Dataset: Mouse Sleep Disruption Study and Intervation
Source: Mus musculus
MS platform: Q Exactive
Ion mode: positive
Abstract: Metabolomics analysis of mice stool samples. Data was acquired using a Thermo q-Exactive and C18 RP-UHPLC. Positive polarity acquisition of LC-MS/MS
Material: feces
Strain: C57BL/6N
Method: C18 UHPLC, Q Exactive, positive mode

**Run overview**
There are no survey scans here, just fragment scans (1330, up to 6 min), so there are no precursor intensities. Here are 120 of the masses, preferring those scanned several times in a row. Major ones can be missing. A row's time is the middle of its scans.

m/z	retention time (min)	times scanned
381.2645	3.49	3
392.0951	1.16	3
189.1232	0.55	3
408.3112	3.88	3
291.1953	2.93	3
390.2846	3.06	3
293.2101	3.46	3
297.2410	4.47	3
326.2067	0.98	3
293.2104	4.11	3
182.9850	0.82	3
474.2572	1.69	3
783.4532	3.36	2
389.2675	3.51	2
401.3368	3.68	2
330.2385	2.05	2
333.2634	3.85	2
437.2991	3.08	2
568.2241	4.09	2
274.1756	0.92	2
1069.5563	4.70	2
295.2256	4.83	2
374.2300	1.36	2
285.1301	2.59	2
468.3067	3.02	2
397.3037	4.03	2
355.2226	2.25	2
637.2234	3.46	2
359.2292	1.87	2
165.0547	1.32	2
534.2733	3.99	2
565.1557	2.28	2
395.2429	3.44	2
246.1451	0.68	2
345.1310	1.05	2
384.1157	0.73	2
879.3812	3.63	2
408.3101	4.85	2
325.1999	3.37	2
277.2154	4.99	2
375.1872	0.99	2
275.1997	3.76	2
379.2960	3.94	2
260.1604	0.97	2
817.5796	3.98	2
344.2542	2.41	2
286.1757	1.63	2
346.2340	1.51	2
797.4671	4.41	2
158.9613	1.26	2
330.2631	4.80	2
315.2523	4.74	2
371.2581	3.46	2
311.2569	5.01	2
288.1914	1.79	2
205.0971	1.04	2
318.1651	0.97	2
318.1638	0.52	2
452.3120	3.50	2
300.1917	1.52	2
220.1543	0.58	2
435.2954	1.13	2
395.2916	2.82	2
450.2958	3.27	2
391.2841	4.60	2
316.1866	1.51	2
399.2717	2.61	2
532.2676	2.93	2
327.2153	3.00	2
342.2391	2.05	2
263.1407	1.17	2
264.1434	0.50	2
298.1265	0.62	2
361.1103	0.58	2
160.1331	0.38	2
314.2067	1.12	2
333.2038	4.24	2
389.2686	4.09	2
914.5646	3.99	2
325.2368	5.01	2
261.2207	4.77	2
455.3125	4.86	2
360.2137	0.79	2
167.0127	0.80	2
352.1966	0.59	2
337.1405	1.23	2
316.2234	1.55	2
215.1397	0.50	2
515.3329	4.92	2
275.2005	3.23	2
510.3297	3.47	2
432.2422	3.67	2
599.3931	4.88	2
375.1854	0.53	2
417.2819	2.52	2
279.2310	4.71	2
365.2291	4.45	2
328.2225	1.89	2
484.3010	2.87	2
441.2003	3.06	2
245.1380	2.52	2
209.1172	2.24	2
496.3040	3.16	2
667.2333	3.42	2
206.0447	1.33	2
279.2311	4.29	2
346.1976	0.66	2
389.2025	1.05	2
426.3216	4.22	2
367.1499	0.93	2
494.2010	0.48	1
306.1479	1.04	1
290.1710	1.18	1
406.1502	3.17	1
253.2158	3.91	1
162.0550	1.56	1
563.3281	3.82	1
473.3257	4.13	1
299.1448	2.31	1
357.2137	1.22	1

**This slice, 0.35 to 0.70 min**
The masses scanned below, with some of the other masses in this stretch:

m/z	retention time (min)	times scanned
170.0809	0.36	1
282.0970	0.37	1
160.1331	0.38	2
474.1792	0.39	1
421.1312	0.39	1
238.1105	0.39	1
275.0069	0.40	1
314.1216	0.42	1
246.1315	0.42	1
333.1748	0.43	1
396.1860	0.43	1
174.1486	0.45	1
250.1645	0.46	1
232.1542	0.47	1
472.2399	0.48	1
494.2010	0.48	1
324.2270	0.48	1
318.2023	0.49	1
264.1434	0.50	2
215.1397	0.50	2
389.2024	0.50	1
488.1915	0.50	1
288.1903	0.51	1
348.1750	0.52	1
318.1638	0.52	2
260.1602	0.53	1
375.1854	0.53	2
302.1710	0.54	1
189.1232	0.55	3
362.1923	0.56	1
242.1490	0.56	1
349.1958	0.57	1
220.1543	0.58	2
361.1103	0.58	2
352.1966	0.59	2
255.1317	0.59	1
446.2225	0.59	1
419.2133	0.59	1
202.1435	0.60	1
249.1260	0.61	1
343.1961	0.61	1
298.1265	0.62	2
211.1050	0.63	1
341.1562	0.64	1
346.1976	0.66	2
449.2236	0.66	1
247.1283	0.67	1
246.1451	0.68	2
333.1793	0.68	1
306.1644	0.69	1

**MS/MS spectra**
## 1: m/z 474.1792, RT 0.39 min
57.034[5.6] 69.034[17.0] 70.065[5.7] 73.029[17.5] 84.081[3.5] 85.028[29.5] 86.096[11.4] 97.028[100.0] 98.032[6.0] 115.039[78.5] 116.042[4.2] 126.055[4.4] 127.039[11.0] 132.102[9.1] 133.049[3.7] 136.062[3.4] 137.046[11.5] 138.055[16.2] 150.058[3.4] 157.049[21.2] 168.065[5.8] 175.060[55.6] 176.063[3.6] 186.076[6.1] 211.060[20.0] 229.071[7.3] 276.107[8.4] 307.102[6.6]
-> Likely formula C17H28O14 ([M+NH4]+, ion C17H32NO14+). Class: Organooxygen compounds.
Peaks: 307.102 C12H19O9+; 276.107 C11H18NO7+; 229.071 C10H13O6+; 211.060 C10H11O5+; 186.076 C8H12NO4+; 175.060 C7H11O5+; 168.065 C8H10NO3+; 157.049 C7H9O4+; 127.039 C6H7O3+; 115.039 C5H7O3+; 97.028 C5H5O2+; 85.028 C4H5O2+; 73.029 C3H5O2+; 69.034 C4H5O+; 57.034 C3H5O+

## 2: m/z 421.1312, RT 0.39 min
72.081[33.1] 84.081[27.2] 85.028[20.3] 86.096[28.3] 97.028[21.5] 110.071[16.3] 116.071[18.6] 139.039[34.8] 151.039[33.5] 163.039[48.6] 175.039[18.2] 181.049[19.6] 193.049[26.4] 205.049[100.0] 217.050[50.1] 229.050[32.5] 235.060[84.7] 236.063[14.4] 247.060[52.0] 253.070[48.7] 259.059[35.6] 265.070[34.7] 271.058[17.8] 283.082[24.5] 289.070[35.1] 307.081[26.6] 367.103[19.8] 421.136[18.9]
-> Low-mass fragments fit 116.071 C5H10NO2+, 86.096 C5H12N+, 85.028 C4H5O2+, 84.081 C5H10N+, 72.081 C4H10N+. Often a marker: 86.096 (leucine or isoleucine immonium), 84.081 (lysine or pipecolate immonium); isomers are possible.

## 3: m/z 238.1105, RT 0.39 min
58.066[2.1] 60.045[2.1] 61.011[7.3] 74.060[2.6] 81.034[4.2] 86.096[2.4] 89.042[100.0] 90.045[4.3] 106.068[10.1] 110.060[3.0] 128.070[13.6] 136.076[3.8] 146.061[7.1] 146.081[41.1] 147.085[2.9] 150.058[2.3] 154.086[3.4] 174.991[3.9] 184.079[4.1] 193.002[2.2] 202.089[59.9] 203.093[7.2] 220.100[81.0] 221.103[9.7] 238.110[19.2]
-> Likely formula C9H19NO4S ([M+H]+, ion C9H20NO4S+). Class: Organooxygen compounds.
Chance of each structure for C9H19NO4S [M+H]+: CSCCCNCC(=O)C(O)C(O)CO (in silico) (0.19); none of these (0.81)
Peaks: 238.110 precursor; 220.100 C9H18NO3S+ (loss of H2O); 202.089 C9H16NO2S+ (loss of 2 H2O); 184.079 C9H14NOS+ (loss of 3 H2O); 146.081 C6H12NO3+ (loss of C3H8OS); 128.070 C6H10NO2+; 106.068 C4H12NS+; 89.042 C4H9S+; 81.034 C5H5O+; 61.011 C2H5S+

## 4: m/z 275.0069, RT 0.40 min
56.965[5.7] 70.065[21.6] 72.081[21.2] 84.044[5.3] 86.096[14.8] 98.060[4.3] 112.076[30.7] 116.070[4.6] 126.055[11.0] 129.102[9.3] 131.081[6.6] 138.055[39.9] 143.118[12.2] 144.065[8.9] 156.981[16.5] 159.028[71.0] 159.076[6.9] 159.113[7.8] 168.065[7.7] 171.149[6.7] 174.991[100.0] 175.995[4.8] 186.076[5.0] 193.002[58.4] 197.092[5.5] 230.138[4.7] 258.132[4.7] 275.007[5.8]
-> Low-mass fragments fit 84.044 C4H6NO+, 72.081 C4H10N+, 70.065 C4H8N+. Often a marker: 70.065 (proline immonium); isomers are possible.

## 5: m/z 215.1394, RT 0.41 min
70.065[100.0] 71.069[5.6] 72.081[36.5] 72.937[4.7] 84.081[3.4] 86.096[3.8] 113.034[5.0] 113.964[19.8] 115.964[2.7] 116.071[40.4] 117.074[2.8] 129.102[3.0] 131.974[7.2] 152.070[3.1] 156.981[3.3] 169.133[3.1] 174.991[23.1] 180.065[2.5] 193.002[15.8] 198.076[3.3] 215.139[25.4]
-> Likely formula C10H18N2O3 ([M+H]+, ion C10H19N2O3+).
Peaks: 215.139 precursor; 116.071 C5H10NO2+ (loss of C5H9NO); 113.034 C4H5N2O2+; 72.081 C4H10N+; 70.065 C4H8N+

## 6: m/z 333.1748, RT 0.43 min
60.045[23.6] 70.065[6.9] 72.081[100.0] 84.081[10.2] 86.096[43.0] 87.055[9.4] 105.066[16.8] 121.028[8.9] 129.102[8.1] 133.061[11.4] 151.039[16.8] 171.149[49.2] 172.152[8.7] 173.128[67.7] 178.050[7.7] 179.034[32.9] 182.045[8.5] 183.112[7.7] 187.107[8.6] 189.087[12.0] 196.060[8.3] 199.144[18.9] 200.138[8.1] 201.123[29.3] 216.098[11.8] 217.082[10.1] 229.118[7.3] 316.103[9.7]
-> Likely formula C13H24N4O6 ([M+H]+, ion C13H25N4O6+).
Peaks: 229.118 C10H17N2O4+; 217.082 C8H13N2O5+; 216.098 C8H14N3O4+; 201.123 C9H17N2O3+; 200.138 C9H18N3O2+; 199.144 C10H19N2O2+; 189.087 C7H13N2O4+; 187.107 C8H15N2O3+; 183.112 C9H15N2O2+; 182.045 C8H8NO4+; 179.034 C9H7O4+; 178.050 C9H8NO3+; 173.128 C8H17N2O2+; 171.149 C9H19N2O+; 151.039 C8H7O3+; 133.061 C4H9N2O3+; 129.102 C6H13N2O+; 121.028 C7H5O2+; 105.066 C3H9N2O2+; 87.055 C3H7N2O+; 86.096 C5H12N+; 84.081 C5H10N+; 72.081 C4H10N+; 70.065 C4H8N+; 60.045 C2H6NO+

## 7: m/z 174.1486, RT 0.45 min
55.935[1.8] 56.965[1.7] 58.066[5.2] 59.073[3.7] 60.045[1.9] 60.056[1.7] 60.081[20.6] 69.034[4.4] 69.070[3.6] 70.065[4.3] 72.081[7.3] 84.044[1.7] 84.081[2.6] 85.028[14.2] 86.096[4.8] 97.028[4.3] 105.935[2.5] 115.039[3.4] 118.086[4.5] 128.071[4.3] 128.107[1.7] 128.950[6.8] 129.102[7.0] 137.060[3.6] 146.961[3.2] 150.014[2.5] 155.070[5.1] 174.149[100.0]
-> The ion is C9H20NO2+.
Peaks: 174.149 precursor; 128.107 C7H14NO+ (loss of C2H6O); 118.086 C5H12NO2+ (loss of C4H8); 86.096 C5H12N+ (loss of C4H8O2); 85.028 C4H5O2+; 84.081 C5H10N+ (loss of C4H10O2); 84.044 C4H6NO+; 72.081 C4H10N+; 70.065 C4H8N+; 69.070 C5H9+; 69.034 C4H5O+; 60.081 C3H10N+; 60.045 C2H6NO+; 58.066 C3H8N+

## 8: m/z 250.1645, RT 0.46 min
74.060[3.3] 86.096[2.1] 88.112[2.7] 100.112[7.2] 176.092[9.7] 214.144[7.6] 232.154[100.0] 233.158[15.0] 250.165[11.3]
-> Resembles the [M+H]+ spectrum of *NC(C=O)C(O)C(O)C(O)CO with * = one 10:1 alkyl chain (m/z 318.2275); the precursor differs by -C5H8. Ion C11H24NO5+, neutral C11H23NO5. The link is tentative.
Peaks: 250.165 precursor; 232.154 C11H22NO4+ (loss of H2O); 214.144 C11H20NO3+ (loss of 2 H2O); 176.092 C7H14NO4+ (loss of C4H10O); 100.112 C6H14N+; 88.112 C5H14N+; 86.096 C5H12N+; 74.060 C3H8NO+

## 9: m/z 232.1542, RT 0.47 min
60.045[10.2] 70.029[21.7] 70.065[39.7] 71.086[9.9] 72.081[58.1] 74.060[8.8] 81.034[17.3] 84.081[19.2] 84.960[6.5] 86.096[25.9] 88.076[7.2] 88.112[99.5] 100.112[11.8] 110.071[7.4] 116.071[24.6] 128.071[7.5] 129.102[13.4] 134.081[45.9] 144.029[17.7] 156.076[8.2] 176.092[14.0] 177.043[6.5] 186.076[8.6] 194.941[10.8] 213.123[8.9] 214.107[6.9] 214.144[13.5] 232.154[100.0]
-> The ion is C11H22NO4+.
Peaks: 232.154 precursor; 214.144 C11H20NO3+ (loss of H2O); 176.092 C7H14NO4+ (loss of C4H8); 134.081 C5H12NO3+ (loss of C6H10O); 128.071 C6H10NO2+; 116.071 C5H10NO2+; 100.112 C6H14N+; 88.112 C5H14N+; 88.076 C4H10NO+; 86.096 C5H12N+; 84.081 C5H10N+; 81.034 C5H5O+; 74.060 C3H8NO+; 72.081 C4H10N+; 71.086 C5H11+; 70.065 C4H8N+; 70.029 C3H4NO+; 60.045 C2H6NO+

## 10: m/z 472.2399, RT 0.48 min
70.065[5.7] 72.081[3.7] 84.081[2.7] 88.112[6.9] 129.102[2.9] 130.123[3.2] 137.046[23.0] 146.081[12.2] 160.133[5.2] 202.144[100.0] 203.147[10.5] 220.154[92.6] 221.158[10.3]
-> Low-mass fragments fit 146.081 C6H12NO3+, 88.112 C5H14N+, 70.065 C4H8N+.

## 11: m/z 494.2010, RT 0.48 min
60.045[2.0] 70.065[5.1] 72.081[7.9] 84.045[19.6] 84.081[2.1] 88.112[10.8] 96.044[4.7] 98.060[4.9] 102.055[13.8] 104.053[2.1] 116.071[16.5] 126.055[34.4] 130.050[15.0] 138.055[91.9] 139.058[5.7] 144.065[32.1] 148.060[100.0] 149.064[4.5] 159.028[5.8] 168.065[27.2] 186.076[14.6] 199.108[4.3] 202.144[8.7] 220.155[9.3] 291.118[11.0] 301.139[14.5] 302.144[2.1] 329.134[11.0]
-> [M+H]+ of C19H31N3O12; a weak lead is CC(=O)NC1C(O)OC(CO)C(O)C1OC(C)C(=O)NC(C)C(=O)NC(CCC(=O)O)C(=O)O or something close to it.
Peaks: 329.134 C14H21N2O7+; 301.139 C13H21N2O6+; 291.118 C11H19N2O7+; 220.155 C10H22NO4+; 202.144 C10H20NO3+; 199.108 C9H15N2O3+; 186.076 C8H12NO4+; 168.065 C8H10NO3+; 159.028 C6H7O5+; 148.060 C5H10NO4+; 144.065 C6H10NO3+; 138.055 C7H8NO2+; 130.050 C5H8NO3+; 126.055 C6H8NO2+; 116.071 C5H10NO2+; 102.055 C4H8NO2+; 98.060 C5H8NO+; 96.044 C5H6NO+; 88.112 C5H14N+; 84.045 C4H6NO+; 72.081 C4H10N+; 70.065 C4H8N+

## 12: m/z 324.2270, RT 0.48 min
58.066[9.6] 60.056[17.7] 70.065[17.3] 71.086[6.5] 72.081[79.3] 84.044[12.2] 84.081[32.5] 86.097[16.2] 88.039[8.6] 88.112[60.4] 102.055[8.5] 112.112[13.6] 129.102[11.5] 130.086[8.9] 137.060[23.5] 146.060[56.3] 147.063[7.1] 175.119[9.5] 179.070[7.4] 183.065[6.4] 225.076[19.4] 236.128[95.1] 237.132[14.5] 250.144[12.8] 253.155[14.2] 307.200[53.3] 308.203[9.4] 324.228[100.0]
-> Likely formula C17H29N3O3 ([M+H]+, ion C17H30N3O3+).
Chance of each structure for C17H29N3O3 [M+H]+: COc1cc(CCC(=O)NCCCCNCCCN)ccc1O (in silico) (0.08); COc1cc(CCC(=O)NCCCNCCCCN)ccc1O (in silico) (0.06); COc1ccc(CCC(=O)NCCCNCCCCN)cc1O (in silico) (0.03); none of these (0.83)
Peaks: 324.228 precursor; 307.200 C17H27N2O3+ (loss of NH3); 253.155 C13H21N2O3+ (loss of C4H9N); 250.144 C14H20NO3+ (loss of C3H10N2); 236.128 C13H18NO3+ (loss of C4H12N2); 179.070 C10H11O3+; 146.060 C9H8NO+; 137.060 C8H9O2+; 130.086 C6H12NO2+; 129.102 C6H13N2O+; 112.112 C7H14N+; 102.055 C4H8NO2+; 88.112 C5H14N+; 88.039 C3H6NO2+; 86.097 C5H12N+; 84.081 C5H10N+; 84.044 C4H6NO+; 72.081 C4H10N+; 71.086 C5H11+; 70.065 C4H8N+; 58.066 C3H8N+

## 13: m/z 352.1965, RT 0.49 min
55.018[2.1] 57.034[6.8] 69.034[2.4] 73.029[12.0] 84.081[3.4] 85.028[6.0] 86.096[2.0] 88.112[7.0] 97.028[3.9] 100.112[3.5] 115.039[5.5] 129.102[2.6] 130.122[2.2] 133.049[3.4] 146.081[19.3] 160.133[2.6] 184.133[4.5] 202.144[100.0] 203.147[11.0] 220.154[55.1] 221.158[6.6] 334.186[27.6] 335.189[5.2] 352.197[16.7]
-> Likely formula C15H29NO8 ([M+H]+, ion C15H30NO8+).
Peaks: 352.197 precursor; 334.186 C15H28NO7+ (loss of H2O); 220.154 C10H22NO4+; 202.144 C10H20NO3+; 184.133 C10H18NO2+; 146.081 C6H12NO3+; 115.039 C5H7O3+; 88.112 C5H14N+; 85.028 C4H5O2+; 73.029 C3H5O2+; 57.034 C3H5O+

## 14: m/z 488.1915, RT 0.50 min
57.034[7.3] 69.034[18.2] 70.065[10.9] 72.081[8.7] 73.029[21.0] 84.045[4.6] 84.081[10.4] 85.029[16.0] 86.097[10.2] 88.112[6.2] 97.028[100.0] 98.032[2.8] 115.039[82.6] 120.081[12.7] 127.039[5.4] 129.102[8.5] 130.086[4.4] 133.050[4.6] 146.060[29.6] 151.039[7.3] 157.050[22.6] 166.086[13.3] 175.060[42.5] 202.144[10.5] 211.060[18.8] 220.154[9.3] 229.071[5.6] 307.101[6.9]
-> Formula candidates: C25H30NO9+ 0.40. Low-mass fragments fit 120.081 C8H10N+, 115.039 C5H7O3+, 88.112 C5H14N+, 86.097 C5H12N+, 85.029 C4H5O2+, 84.081 C5H10N+, 73.029 C3H5O2+, 72.081 C4H10N+, 70.065 C4H8N+, 69.034 C4H5O+, 57.034 C3H5O+.

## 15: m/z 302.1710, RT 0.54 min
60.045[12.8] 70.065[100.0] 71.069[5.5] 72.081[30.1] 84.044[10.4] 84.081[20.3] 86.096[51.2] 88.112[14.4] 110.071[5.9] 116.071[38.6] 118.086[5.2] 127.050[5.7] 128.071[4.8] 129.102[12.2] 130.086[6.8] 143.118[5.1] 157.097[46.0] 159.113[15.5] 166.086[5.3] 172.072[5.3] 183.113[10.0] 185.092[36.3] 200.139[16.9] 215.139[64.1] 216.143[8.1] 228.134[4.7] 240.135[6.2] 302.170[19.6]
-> Likely formula C13H23N3O5 ([M+H]+, ion C13H24N3O5+).
Chance of each structure for C13H23N3O5 [M+H]+: Ser-Pro-Val, CC(C)C(NC(=O)C1CCCN1C(=O)C(N)CO)C(=O)O (0.15); Ser-Val-Pro, CC(C)C(NC(=O)C(N)CO)C(=O)N1CCCC1C(=O)O (0.10); Pro-Ser-Val, CC(C)C(NC(=O)C(CO)NC(=O)C1CCCN1)C(=O)O (0.07); none of these (0.68)
Peaks: 302.170 precursor; 228.134 C10H18N3O3+ (loss of C3H6O2); 215.139 C10H19N2O3+ (loss of C3H5NO2); 200.139 C9H18N3O2+; 185.092 C8H13N2O3+; 183.113 C9H15N2O2+; 172.072 C6H10N3O3+; 166.086 C9H12NO2+; 159.113 C7H15N2O2+; 157.097 C7H13N2O2+; 143.118 C7H15N2O+; 130.086 C6H12NO2+; 129.102 C6H13N2O+; 128.071 C6H10NO2+; 127.050 C5H7N2O2+; 118.086 C5H12NO2+; 116.071 C5H10NO2+; 110.071 C5H8N3+; 88.112 C5H14N+; 86.096 C5H12N+; 84.081 C5H10N+; 84.044 C4H6NO+; 72.081 C4H10N+; 70.065 C4H8N+; 60.045 C2H6NO+

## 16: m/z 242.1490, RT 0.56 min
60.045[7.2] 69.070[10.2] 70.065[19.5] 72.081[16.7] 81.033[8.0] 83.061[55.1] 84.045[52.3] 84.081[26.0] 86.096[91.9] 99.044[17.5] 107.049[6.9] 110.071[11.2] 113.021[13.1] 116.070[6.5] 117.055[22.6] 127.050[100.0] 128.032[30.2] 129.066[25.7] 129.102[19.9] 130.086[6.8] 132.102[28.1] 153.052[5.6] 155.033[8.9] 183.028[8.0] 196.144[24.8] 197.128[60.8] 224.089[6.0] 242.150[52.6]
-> The ion is C11H20N3O3+.
Chance of each structure: CCC(C)C(NC(=O)C1CCC(N)=N1)C(=O)O as [M+H]+ (in silico) (0.15); Gln-Ile, CCC(C)C(NC(=O)C(N)CCC(N)=O)C(=O)O as [M+H-H2O]+ (0.08); CC(C)CC1NC(=O)C(CCC(N)=O)NC1=O as [M+H]+ (0.05); none of these (0.72)
Peaks: 242.150 precursor; 197.128 C10H17N2O2+ (loss of CH3NO); 196.144 C10H18N3O+ (loss of CH2O2); 132.102 C6H14NO2+; 130.086 C6H12NO2+; 129.102 C6H13N2O+; 129.066 C5H9N2O2+; 127.050 C5H7N2O2+; 117.055 C5H9O3+; 116.070 C5H10NO2+; 110.071 C5H8N3+; 107.049 C7H7O+; 99.044 C5H7O2+; 86.096 C5H12N+; 84.081 C5H10N+; 84.045 C4H6NO+; 83.061 C4H7N2+; 81.033 C5H5O+; 72.081 C4H10N+; 70.065 C4H8N+; 69.070 C5H9+; 60.045 C2H6NO+

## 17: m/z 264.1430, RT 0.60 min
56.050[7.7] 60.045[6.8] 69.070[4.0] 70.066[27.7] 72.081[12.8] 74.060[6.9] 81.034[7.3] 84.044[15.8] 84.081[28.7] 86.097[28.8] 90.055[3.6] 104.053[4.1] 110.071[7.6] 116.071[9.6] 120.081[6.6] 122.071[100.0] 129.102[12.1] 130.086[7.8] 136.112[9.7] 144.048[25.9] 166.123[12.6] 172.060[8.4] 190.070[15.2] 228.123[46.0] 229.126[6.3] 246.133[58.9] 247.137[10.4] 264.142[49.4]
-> Tentative composition C11H22NO6+.
Peaks: 264.142 precursor; 246.133 C11H20NO5+ (loss of H2O); 228.123 C11H18NO4+ (loss of 2 H2O); 190.070 C7H12NO5+ (loss of C4H10O); 166.123 C10H16NO+; 136.112 C9H14N+; 130.086 C6H12NO2+; 120.081 C8H10N+; 116.071 C5H10NO2+; 86.097 C5H12N+; 84.081 C5H10N+; 84.044 C4H6NO+; 81.034 C5H5O+; 74.060 C3H8NO+; 72.081 C4H10N+; 70.066 C4H8N+; 60.045 C2H6NO+; 56.050 C3H6N+

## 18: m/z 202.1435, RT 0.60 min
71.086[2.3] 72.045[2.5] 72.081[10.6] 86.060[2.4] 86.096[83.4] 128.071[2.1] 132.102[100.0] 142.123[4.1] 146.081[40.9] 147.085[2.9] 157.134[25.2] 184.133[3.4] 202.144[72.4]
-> Likely formula C10H19NO3 ([M+H]+, ion C10H20NO3+). Class: Carboxylic acids and derivatives.
Chance of each structure for C10H19NO3 [M+H]+: 3-methyl-2-(2-methylpropanoylamino)pentanoic acid, CCC(C)C(NC(=O)C(C)C)C(=O)O (0.11); CC(=O)CCNC(CC(C)C)C(=O)O (in silico) (0.09); C4:0 N-Acyl Leucine, CCCC(=O)NC(CC(C)C)C(=O)O (0.08); N-butyryl-isoleucine, CCCC(=O)NC(C(=O)O)C(C)CC (0.04); none of these (0.68)
Peaks: 202.144 precursor; 146.081 C6H12NO3+ (loss of C4H8); 142.123 C8H16NO+ (loss of C2H4O2); 132.102 C6H14NO2+ (loss of C4H6O); 86.096 C5H12N+; 72.081 C4H10N+

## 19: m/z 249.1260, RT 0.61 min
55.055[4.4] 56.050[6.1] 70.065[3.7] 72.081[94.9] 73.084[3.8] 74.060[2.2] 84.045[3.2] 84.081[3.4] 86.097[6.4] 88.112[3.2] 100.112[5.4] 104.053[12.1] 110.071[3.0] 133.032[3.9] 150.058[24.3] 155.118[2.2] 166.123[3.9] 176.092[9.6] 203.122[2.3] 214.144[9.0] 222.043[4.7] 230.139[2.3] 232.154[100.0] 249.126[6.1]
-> Likely formula C10H20N2O3S ([M+H]+, ion C10H21N2O3S+).
Chance of each structure for C10H20N2O3S [M+H]+: CSCCC(NC(=O)C(N)C(C)C)C(=O)O (0.19); none of these (0.81)
Peaks: 249.126 precursor; 150.058 C5H12NO2S+ (loss of C5H9NO); 104.053 C4H10NS+; 100.112 C6H14N+; 86.097 C5H12N+; 72.081 C4H10N+; 56.050 C3H6N+; 55.055 C4H7+

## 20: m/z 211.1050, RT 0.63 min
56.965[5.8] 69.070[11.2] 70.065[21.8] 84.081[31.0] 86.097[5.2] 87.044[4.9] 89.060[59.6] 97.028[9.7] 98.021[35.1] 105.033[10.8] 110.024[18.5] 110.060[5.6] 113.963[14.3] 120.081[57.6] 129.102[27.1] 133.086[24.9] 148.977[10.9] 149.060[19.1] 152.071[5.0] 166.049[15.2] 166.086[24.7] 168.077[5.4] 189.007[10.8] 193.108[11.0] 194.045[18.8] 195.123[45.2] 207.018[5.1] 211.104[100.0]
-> Likely formula C8H16N2O3 ([M+Na]+, ion C8H16N2NaO3+).
Peaks: 211.104 precursor; 152.071 C8H10NO2+; 133.086 C6H13O3+ (loss of C2H3N2Na); 129.102 C6H13N2O+ (loss of C2H3NaO2); 120.081 C8H10N+; 110.060 C6H8NO+; 110.024 C5H4NO2+; 105.033 C7H5O+; 98.021 C2H5NNaO2+; 97.028 C5H5O2+; 89.060 C4H9O2+; 87.044 C4H7O2+; 86.097 C5H12N+; 84.081 C5H10N+; 70.065 C4H8N+; 69.070 C5H9+

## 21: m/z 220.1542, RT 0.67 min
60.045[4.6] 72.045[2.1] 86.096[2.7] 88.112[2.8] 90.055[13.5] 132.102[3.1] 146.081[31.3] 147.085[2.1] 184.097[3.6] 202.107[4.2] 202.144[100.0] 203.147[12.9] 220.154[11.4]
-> Likely formula C10H21NO4 ([M+H]+, ion C10H22NO4+).
Peaks: 220.154 precursor; 202.144 C10H20NO3+ (loss of H2O); 146.081 C6H12NO3+ (loss of C4H10O); 90.055 C3H8NO2+; 60.045 C2H6NO+

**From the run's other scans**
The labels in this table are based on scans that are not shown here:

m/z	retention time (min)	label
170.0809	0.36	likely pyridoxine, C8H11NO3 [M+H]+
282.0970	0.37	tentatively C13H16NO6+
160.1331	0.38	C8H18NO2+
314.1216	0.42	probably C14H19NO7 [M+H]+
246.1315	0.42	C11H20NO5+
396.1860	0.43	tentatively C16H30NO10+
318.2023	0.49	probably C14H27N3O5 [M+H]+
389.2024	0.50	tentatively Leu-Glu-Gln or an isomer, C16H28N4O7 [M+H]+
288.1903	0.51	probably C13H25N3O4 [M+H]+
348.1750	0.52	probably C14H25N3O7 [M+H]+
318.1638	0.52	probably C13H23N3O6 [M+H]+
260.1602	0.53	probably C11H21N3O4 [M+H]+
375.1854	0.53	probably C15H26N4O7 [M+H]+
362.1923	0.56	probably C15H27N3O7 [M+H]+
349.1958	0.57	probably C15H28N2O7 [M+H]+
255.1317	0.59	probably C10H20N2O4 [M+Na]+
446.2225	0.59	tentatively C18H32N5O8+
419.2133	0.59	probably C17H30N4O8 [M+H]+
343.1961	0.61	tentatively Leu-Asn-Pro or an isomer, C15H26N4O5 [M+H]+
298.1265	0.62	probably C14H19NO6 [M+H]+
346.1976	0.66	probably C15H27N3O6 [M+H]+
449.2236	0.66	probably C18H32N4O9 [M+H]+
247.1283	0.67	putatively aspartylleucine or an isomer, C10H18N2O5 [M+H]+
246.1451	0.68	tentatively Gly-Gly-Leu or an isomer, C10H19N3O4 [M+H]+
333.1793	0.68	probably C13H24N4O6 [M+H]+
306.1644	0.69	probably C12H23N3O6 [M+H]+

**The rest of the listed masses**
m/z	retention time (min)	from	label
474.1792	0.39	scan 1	probably C17H28O14 [M+NH4]+
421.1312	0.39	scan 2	unknown
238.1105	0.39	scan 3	probably C9H19NO4S [M+H]+
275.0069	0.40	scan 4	unknown
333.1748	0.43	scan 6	probably C13H24N4O6 [M+H]+
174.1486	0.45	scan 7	C9H20NO2+
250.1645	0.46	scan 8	probably C11H23NO5 [M+H]+
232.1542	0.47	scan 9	C11H22NO4+
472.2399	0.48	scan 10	unknown
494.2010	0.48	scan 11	tentatively CC(=O)NC1C(O)OC(CO)C(O)C1OC(C)C(=O)NC(C)C(=O)NC(CCC(=O)O)C(=O)O or an isomer, C19H31N3O12 [M+H]+
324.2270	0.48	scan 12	probably C17H29N3O3 [M+H]+
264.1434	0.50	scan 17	tentatively C11H22NO6+
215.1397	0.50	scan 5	probably C10H18N2O3 [M+H]+
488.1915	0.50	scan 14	unknown
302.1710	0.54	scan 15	probably C13H23N3O5 [M+H]+
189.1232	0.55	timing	probably [M+H]+ of the molecule that gives 211.1050 (C8H16N2O3)
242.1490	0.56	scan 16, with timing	probably [M+H-H2O]+ of the molecule that gives 260.1602 (C11H21N3O4)
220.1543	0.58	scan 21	probably C10H21NO4 [M+H]+
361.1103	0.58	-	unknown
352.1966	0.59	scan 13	probably C15H29NO8 [M+H]+
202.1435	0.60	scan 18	probably C10H19NO3 [M+H]+
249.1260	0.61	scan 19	probably C10H20N2O3S [M+H]+
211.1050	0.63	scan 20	probably C8H16N2O3 [M+Na]+
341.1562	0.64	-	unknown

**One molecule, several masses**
- At 0.53 min, 2 masses probably come from one molecule, C11H21N3O4: 260.1602 [M+H]+ and 242.1490 [M+H-H2O]+.
- At 0.63 min, 2 masses probably come from one molecule, C8H16N2O3: 211.1050 [M+Na]+ and 189.1232 [M+H]+.